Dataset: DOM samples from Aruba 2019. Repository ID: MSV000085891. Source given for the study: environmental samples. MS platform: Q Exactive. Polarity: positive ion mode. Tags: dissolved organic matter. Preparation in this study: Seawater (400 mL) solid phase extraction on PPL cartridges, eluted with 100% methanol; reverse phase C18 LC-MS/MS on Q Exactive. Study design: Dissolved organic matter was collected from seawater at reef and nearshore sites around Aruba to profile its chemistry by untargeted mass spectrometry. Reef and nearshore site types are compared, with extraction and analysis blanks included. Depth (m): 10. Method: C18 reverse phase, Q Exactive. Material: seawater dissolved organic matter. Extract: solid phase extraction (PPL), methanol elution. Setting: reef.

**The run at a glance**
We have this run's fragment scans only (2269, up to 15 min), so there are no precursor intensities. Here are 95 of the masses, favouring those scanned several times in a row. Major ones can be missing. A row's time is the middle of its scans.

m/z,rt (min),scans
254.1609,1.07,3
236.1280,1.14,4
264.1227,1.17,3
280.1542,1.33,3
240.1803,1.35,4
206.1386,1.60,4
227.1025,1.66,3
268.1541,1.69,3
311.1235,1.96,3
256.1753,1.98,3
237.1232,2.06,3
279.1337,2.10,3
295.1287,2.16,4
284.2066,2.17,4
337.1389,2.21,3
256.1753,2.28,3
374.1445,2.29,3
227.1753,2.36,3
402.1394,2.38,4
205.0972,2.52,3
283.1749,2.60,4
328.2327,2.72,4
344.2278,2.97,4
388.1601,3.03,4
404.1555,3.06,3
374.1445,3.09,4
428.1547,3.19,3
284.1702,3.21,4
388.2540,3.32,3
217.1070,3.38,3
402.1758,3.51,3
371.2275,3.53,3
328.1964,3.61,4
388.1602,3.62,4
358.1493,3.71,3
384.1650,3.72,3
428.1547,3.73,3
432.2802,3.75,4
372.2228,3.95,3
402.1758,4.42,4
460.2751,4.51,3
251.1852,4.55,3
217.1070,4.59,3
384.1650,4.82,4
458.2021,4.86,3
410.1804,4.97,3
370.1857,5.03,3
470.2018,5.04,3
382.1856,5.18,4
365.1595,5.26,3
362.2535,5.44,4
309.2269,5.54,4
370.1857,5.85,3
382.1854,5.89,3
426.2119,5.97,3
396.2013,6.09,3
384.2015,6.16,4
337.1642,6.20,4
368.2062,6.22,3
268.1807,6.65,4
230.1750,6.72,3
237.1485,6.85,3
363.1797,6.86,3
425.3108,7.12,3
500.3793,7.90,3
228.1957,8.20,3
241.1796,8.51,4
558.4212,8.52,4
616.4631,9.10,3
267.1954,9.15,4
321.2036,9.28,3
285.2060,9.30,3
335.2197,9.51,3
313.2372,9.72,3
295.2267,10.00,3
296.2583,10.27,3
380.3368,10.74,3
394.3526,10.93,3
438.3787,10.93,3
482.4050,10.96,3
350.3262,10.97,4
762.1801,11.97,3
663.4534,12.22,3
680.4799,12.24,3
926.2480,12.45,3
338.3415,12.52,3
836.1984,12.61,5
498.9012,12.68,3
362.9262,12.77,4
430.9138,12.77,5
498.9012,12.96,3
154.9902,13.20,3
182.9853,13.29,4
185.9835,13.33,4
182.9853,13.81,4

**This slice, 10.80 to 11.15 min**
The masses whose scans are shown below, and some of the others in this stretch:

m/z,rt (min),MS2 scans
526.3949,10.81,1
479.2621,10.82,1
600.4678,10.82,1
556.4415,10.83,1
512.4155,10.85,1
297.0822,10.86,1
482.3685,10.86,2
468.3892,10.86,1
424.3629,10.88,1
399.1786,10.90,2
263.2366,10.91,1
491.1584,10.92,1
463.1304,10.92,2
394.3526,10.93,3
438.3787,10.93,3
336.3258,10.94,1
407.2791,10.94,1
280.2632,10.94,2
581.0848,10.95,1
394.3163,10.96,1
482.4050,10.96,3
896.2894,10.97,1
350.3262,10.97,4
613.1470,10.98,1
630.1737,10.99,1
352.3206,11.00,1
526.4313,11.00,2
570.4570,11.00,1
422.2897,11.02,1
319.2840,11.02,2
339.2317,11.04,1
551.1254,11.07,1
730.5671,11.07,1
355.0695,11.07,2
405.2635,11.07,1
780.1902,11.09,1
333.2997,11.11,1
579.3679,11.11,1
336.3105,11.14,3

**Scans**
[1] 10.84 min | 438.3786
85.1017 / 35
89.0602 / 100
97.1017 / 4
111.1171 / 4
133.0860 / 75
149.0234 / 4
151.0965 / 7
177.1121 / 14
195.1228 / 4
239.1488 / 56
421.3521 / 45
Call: Ion C23H52NO6+, likely [M+NH4]+ of C23H48O6; structure open. Estimated probability 0.99. Likely class: Organooxygen compounds.
Peaks: 421.3521: C23H49O6+ (loss of NH3); 239.1488: C10H23O6+; 195.1228: C8H19O5+; 151.0965: C6H15O4+; 85.1017: C6H13+

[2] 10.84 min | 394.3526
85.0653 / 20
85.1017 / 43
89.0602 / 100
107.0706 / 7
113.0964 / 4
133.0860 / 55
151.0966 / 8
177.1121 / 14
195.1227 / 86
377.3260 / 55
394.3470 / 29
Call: Ion C21H48NO5+, likely [M+NH4]+ of C21H44O5; structure open. Estimated probability 0.99. Likely class: Organooxygen compounds.
Chance of each structure for C21H44O5 [M+NH4]+: 2-[2-[2-(2-tridecoxyethoxy)ethoxy]ethoxy]ethanol, CCCCCCCCCCCCCOCCOCCOCCOCCO 39%; 2-[2-[2-[2-(11-methyldodecoxy)ethoxy]ethoxy]ethoxy]ethanol, CC(C)CCCCCCCCCCOCCOCCOCCOCCO 11%; CCCCCCCCCC(C)CCOCCOCCOCCOCCO (in silico) 3%; none of these 47%
Peaks: 377.3260: C21H45O5+ (loss of NH3); 195.1227: C8H19O5+; 151.0966: C6H15O4+; 113.0964: C7H13O+; 107.0706: C4H11O3+; 85.1017: C6H13+; 85.0653: C5H9O+

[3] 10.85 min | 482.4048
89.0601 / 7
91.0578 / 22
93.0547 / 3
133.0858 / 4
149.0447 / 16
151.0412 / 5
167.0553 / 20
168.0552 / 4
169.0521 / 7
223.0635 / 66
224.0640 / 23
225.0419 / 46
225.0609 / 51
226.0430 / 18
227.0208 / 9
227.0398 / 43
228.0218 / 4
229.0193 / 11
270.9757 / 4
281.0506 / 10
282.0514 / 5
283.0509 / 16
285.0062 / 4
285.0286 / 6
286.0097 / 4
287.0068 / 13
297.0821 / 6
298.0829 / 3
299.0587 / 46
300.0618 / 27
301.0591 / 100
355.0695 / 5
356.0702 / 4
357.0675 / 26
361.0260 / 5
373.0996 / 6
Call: Ion C25H56NO7+, likely [M+NH4]+ of C25H52O7; structure open. Some main peaks are unassigned, so the spectrum may be mixed.

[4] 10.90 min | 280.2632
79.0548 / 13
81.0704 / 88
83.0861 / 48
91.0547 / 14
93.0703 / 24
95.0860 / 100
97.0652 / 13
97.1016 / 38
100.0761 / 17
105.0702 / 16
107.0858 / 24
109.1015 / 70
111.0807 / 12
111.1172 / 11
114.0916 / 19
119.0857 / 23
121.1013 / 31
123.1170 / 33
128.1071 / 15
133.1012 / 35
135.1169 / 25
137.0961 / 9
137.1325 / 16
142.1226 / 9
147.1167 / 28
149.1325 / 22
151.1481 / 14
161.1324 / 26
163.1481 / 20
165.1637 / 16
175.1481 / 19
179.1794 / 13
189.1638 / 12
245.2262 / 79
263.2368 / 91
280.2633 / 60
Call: The ion is C18H34NO+. Estimated probability 0.99. Likely class: Fatty Acyls.
Peaks: 280.2633: C18H34NO+ precursor; 263.2368: C18H31O+ (loss of NH3); 245.2262: C18H29+ (loss of H2O + NH3); 179.1794: C13H23+; 165.1637: C12H21+; 163.1481: C12H19+; 151.1481: C11H19+; 149.1325: C11H17+; 147.1167: C11H15+; 142.1226: C8H16NO+; 137.1325: C10H17+; 137.0961: C9H13O+; 135.1169: C10H15+; 133.1012: C10H13+; 128.1071: C7H14NO+; 123.1170: C9H15+; 121.1013: C9H13+; 119.0857: C9H11+; 114.0916: C6H12NO+; 111.1172: C8H15+; 111.0807: C7H11O+; 109.1015: C8H13+; 107.0858: C8H11+; 105.0702: C8H9+; 100.0761: C5H10NO+; 97.1016: C7H13+; 97.0652: C6H9O+; 95.0860: C7H11+; 93.0703: C7H9+; 91.0547: C7H7+; 83.0861: C6H11+; 81.0704: C6H9+; 79.0548: C6H7+

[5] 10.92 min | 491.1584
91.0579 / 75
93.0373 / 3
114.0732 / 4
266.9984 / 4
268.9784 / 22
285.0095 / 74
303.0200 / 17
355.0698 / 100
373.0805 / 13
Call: Likely siloxane background ion. Estimated probability 0.95.

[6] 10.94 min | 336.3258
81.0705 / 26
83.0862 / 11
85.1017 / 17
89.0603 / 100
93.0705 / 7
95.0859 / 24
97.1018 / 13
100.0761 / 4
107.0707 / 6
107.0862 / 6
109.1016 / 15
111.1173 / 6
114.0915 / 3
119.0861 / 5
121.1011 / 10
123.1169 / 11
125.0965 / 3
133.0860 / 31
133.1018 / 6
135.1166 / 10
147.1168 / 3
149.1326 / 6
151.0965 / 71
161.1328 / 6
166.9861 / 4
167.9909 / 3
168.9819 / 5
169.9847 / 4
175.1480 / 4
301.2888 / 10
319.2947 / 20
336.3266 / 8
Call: Best ion formula, uncertain: C22H42NO+. This scan alone may not settle the call. Some main peaks are unassigned, so the spectrum may be mixed.

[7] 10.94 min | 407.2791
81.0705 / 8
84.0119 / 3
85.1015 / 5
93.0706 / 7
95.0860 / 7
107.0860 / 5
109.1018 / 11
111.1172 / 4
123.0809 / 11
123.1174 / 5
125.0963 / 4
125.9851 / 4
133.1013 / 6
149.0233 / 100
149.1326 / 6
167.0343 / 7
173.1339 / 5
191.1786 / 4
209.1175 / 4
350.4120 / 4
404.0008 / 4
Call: Ion C24H39O5+, likely [M+H]+ of C24H38O5; structure open. Estimated probability 0.95.
Peaks: 209.1175: C12H17O3+; 167.0343: C8H7O4+; 149.1326: C11H17+; 149.0233: C8H5O3+; 133.1013: C10H13+; 125.0963: C8H13O+; 123.1174: C9H15+; 123.0809: C8H11O+; 111.1172: C8H15+; 109.1018: C8H13+; 107.0860: C8H11+; 95.0860: C7H11+; 93.0706: C7H9+; 85.1015: C6H13+; 81.0705: C6H9+

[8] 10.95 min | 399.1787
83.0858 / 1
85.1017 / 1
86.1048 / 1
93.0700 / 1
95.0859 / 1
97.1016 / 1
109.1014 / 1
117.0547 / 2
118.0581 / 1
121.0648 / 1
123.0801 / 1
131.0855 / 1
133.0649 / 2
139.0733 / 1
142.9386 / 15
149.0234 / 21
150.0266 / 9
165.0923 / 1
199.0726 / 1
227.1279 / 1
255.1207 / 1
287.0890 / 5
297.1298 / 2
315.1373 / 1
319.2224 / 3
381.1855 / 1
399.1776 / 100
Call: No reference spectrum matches. No formula scored well. Precursor loses SO3 to 319.2224. Low-mass fragments fit 149.0234 C8H5O3+, 117.0547 C5H9O3+, 109.1014 C8H13+, 95.0859 C7H11+, 85.1017 C6H13+. Possible markers: 149.0234 (phthalate).

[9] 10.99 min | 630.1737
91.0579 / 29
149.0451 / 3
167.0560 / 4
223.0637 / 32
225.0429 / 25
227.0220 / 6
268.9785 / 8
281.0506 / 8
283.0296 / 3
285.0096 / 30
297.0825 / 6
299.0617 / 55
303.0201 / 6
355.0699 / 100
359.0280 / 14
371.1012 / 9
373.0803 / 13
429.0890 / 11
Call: Likely siloxane background ion. Estimated probability 0.95.

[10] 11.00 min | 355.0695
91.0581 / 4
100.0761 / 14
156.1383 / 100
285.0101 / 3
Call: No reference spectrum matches. No formula scored well. Low-mass fragments fit 100.0761 C5H10NO+.

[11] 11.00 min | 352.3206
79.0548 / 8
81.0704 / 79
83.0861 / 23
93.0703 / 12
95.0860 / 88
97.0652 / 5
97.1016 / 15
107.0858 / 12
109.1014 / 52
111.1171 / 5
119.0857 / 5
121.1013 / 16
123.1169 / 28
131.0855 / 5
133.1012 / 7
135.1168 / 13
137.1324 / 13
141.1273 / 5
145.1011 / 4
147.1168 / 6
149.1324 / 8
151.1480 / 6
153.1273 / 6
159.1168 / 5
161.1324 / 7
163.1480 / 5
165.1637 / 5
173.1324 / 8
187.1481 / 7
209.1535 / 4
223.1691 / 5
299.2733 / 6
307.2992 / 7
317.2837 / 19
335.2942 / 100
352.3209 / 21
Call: Tentatively the lipid FA 22:3 (C22H38O2, [M+NH4]+). Estimated probability 0.55.
Peaks: 352.3209: C22H42NO2+ precursor; 335.2942: C22H39O2+ (loss of NH3); 317.2837: C22H37O+ (loss of H2O + NH3); 299.2733: C22H35+ (loss of 2 H2O + NH3); 223.1691: C14H23O2+; 209.1535: C13H21O2+; 187.1481: C14H19+; 173.1324: C13H17+; 165.1637: C12H21+; 163.1480: C12H19+; 161.1324: C12H17+; 159.1168: C12H15+; 153.1273: C10H17O+; 151.1480: C11H19+; 149.1324: C11H17+; 147.1168: C11H15+; 145.1011: C11H13+; 141.1273: C9H17O+; 137.1324: C10H17+; 135.1168: C10H15+; 133.1012: C10H13+; 131.0855: C10H11+; 123.1169: C9H15+; 121.1013: C9H13+; 119.0857: C9H11+; 111.1171: C8H15+; 109.1014: C8H13+; 107.0858: C8H11+; 97.1016: C7H13+; 97.0652: C6H9O+; 95.0860: C7H11+; 93.0703: C7H9+; 83.0861: C6H11+; 81.0704: C6H9+; 79.0548: C6H7+

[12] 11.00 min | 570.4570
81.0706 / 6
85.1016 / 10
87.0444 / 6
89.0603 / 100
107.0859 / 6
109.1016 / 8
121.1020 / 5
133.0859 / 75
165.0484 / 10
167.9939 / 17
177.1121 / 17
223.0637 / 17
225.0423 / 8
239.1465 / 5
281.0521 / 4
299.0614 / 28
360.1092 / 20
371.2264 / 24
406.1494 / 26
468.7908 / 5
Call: Likely siloxane background ion. Estimated probability 0.95.

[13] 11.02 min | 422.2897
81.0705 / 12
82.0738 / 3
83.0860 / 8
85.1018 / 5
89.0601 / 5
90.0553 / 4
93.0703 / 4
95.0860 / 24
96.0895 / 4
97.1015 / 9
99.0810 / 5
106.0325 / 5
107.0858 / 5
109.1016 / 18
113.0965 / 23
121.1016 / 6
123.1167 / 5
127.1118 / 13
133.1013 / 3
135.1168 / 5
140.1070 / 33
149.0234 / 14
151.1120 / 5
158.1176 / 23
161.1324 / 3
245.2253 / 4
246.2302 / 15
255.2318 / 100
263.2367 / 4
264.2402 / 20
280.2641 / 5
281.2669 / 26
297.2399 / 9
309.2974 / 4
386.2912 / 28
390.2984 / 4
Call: Best ion formula, uncertain: C24H40NO5+. Estimated probability 0.82.
Chance of each structure for C24H36O5 [M+NH4]+: CC(=O)OC1=CC2(OC1=O)C(C)CCC1C3(C)CCC(O)C(C)(C)C3CCC12C 15%; none of these 85%
Peaks: 280.2641: C18H34NO+; 263.2367: C18H31O+; 255.2318: C16H31O2+; 158.1176: C8H16NO2+; 151.1120: C10H15O+; 149.0234: C8H5O3+; 140.1070: C8H14NO+; 135.1168: C10H15+; 127.1118: C8H15O+; 123.1167: C9H15+; 121.1016: C9H13+; 113.0965: C7H13O+; 109.1016: C8H13+; 107.0858: C8H11+; 99.0810: C6H11O+; 97.1015: C7H13+; 95.0860: C7H11+; 85.1018: C6H13+; 83.0860: C6H11+; 81.0705: C6H9+

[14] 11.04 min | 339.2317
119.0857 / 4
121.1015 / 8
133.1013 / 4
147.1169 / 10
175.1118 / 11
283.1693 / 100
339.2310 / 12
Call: The ion is C23H31O2+. Estimated probability 0.92.
Peaks: 339.2310: C23H31O2+ precursor; 283.1693: C19H23O2+ (loss of C4H8); 175.1118: C12H15O+; 147.1169: C11H15+; 133.1013: C10H13+; 121.1015: C9H13+

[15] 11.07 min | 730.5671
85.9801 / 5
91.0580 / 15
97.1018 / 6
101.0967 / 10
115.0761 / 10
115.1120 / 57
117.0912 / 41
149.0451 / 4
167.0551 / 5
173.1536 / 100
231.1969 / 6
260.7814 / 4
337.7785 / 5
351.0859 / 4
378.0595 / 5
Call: Ion C37H80NO12+, likely [M+NH4]+ of C37H76O12; structure open. Estimated probability 0.89. Likely class: Organooxygen compounds.
Chance of each structure for C37H76O12 [M+NH4]+: CCCCOCC(C)OCC(C)OCC(C)OCC(C)OCC(C)OCC(C)OCC(C)OCC(C)OCC(C)OCC(C)OCC(C)O 38%; CCCCOC(C)COC(C)COC(C)COC(C)COC(C)COC(C)COC(C)COC(C)COC(C)COC(C)COC(C)CO 13%; CCCCOCCCOCCCOCCCOCCCOCCCOCCCOCCCOCCCOCCCOCCCOCCCO 3%; none of these 46%
Peaks: 231.1969: C13H27O3+; 173.1536: C10H21O2+; 167.0551: C5H11O6+; 149.0451: C5H9O5+; 117.0912: C6H13O2+; 115.1120: C7H15O+; 115.0761: C6H11O2+; 101.0967: C6H13O+; 97.1018: C7H13+

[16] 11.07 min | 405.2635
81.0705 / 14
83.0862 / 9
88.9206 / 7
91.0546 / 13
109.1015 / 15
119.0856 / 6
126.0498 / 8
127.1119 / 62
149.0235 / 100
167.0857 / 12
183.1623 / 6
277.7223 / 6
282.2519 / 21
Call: Best ion formula, uncertain: C24H37O5+. This ion alone may not settle the call. Estimated probability 0.79.
Peaks: 167.0857: C13H11+; 149.0235: C8H5O3+; 127.1119: C8H15O+; 119.0856: C9H11+; 109.1015: C8H13+; 91.0546: C7H7+; 83.0862: C6H11+; 81.0705: C6H9+

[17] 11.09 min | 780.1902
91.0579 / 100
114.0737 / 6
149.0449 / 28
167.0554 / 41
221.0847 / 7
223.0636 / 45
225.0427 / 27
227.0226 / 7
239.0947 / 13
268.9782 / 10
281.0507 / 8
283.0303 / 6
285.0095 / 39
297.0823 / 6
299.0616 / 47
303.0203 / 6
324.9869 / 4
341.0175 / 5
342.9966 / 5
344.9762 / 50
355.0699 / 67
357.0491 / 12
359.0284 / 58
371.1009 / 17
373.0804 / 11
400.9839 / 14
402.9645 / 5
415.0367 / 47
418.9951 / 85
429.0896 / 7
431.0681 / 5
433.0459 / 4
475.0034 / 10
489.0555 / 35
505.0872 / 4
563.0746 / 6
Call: Likely siloxane background ion. Estimated probability 0.95.

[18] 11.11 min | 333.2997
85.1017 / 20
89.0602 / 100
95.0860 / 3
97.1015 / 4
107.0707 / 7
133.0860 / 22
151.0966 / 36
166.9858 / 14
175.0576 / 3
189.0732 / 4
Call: The ion is C19H41O4+. Estimated probability 1.00. Likely class: Organooxygen compounds.
Peaks: 151.0966: C6H15O4+; 107.0707: C4H11O3+; 85.1017: C6H13+

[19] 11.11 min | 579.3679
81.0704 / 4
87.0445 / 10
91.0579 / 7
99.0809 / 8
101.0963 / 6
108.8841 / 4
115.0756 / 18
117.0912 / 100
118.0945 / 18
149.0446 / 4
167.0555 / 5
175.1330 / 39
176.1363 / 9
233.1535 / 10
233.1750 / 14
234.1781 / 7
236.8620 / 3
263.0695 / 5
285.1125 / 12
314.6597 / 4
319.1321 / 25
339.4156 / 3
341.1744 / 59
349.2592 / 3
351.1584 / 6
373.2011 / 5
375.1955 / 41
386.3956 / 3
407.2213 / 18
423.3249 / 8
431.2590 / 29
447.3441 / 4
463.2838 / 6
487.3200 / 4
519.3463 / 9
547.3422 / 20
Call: Best ion formula, uncertain: C36H51O6+. Estimated probability 0.56.
Peaks: 547.3422: C35H47O5+ (loss of CH4O); 431.2590: C29H35O3+; 375.1955: C25H27O3+; 373.2011: C22H29O5+; 285.1125: C17H17O4+; 233.1750: C12H25O4+; 233.1535: C15H21O2+; 175.1330: C9H19O3+; 167.0555: C5H11O6+; 149.0446: C5H9O5+; 117.0912: C6H13O2+; 115.0756: C6H11O2+; 101.0963: C6H13O+; 99.0809: C6H11O+; 87.0445: C4H7O2+

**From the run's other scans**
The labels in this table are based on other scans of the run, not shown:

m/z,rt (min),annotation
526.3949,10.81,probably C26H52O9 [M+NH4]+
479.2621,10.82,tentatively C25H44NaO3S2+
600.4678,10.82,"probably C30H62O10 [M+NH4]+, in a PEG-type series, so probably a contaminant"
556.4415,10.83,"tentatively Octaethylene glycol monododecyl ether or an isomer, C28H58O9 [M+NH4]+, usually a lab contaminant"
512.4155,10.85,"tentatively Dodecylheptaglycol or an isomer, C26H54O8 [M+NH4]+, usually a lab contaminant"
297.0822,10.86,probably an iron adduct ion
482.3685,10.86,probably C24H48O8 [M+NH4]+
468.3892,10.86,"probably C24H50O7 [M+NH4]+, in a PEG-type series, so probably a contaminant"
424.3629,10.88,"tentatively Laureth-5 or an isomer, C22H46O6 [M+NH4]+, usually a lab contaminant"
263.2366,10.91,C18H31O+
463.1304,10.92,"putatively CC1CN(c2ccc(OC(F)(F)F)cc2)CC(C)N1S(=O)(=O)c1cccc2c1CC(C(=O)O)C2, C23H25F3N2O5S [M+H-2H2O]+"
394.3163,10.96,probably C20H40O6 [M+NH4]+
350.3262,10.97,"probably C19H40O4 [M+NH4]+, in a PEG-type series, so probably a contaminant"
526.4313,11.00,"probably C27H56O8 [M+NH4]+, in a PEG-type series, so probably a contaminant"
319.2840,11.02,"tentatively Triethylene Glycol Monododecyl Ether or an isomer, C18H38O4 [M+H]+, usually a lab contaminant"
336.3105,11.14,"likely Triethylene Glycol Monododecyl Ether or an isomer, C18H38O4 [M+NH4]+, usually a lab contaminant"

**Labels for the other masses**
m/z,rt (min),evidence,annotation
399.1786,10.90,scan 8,unknown
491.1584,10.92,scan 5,probably a siloxane background ion
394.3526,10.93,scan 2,"probably C21H44O5 [M+NH4]+, in a PEG-type series, so probably a contaminant"
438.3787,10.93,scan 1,"probably C23H48O6 [M+NH4]+, in a PEG-type series, so probably a contaminant"
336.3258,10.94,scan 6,tentatively C22H42NO+ (the spectrum may be mixed)
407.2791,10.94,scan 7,probably C24H38O5 [M+H]+
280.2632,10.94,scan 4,C18H34NO+
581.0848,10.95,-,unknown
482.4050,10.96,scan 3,"probably C25H52O7 [M+NH4]+ (the spectrum may be mixed), in a PEG-type series, so probably a contaminant"
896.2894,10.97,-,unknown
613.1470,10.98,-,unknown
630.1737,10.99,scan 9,probably a siloxane background ion
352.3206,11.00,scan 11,"tentatively FA 22:3, C22H38O2 [M+NH4]+"
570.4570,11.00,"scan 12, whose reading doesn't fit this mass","probably an ethoxylated polymer, one of a series with steps of C2H4O"
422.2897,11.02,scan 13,tentatively C24H40NO5+
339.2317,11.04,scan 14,C23H31O2+
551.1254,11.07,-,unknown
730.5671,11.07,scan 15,probably C37H76O12 [M+NH4]+
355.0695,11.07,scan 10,unknown
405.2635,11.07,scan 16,tentatively C24H37O5+
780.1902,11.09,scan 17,probably a siloxane background ion
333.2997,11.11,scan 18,C19H41O4+
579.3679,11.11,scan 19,tentatively C36H51O6+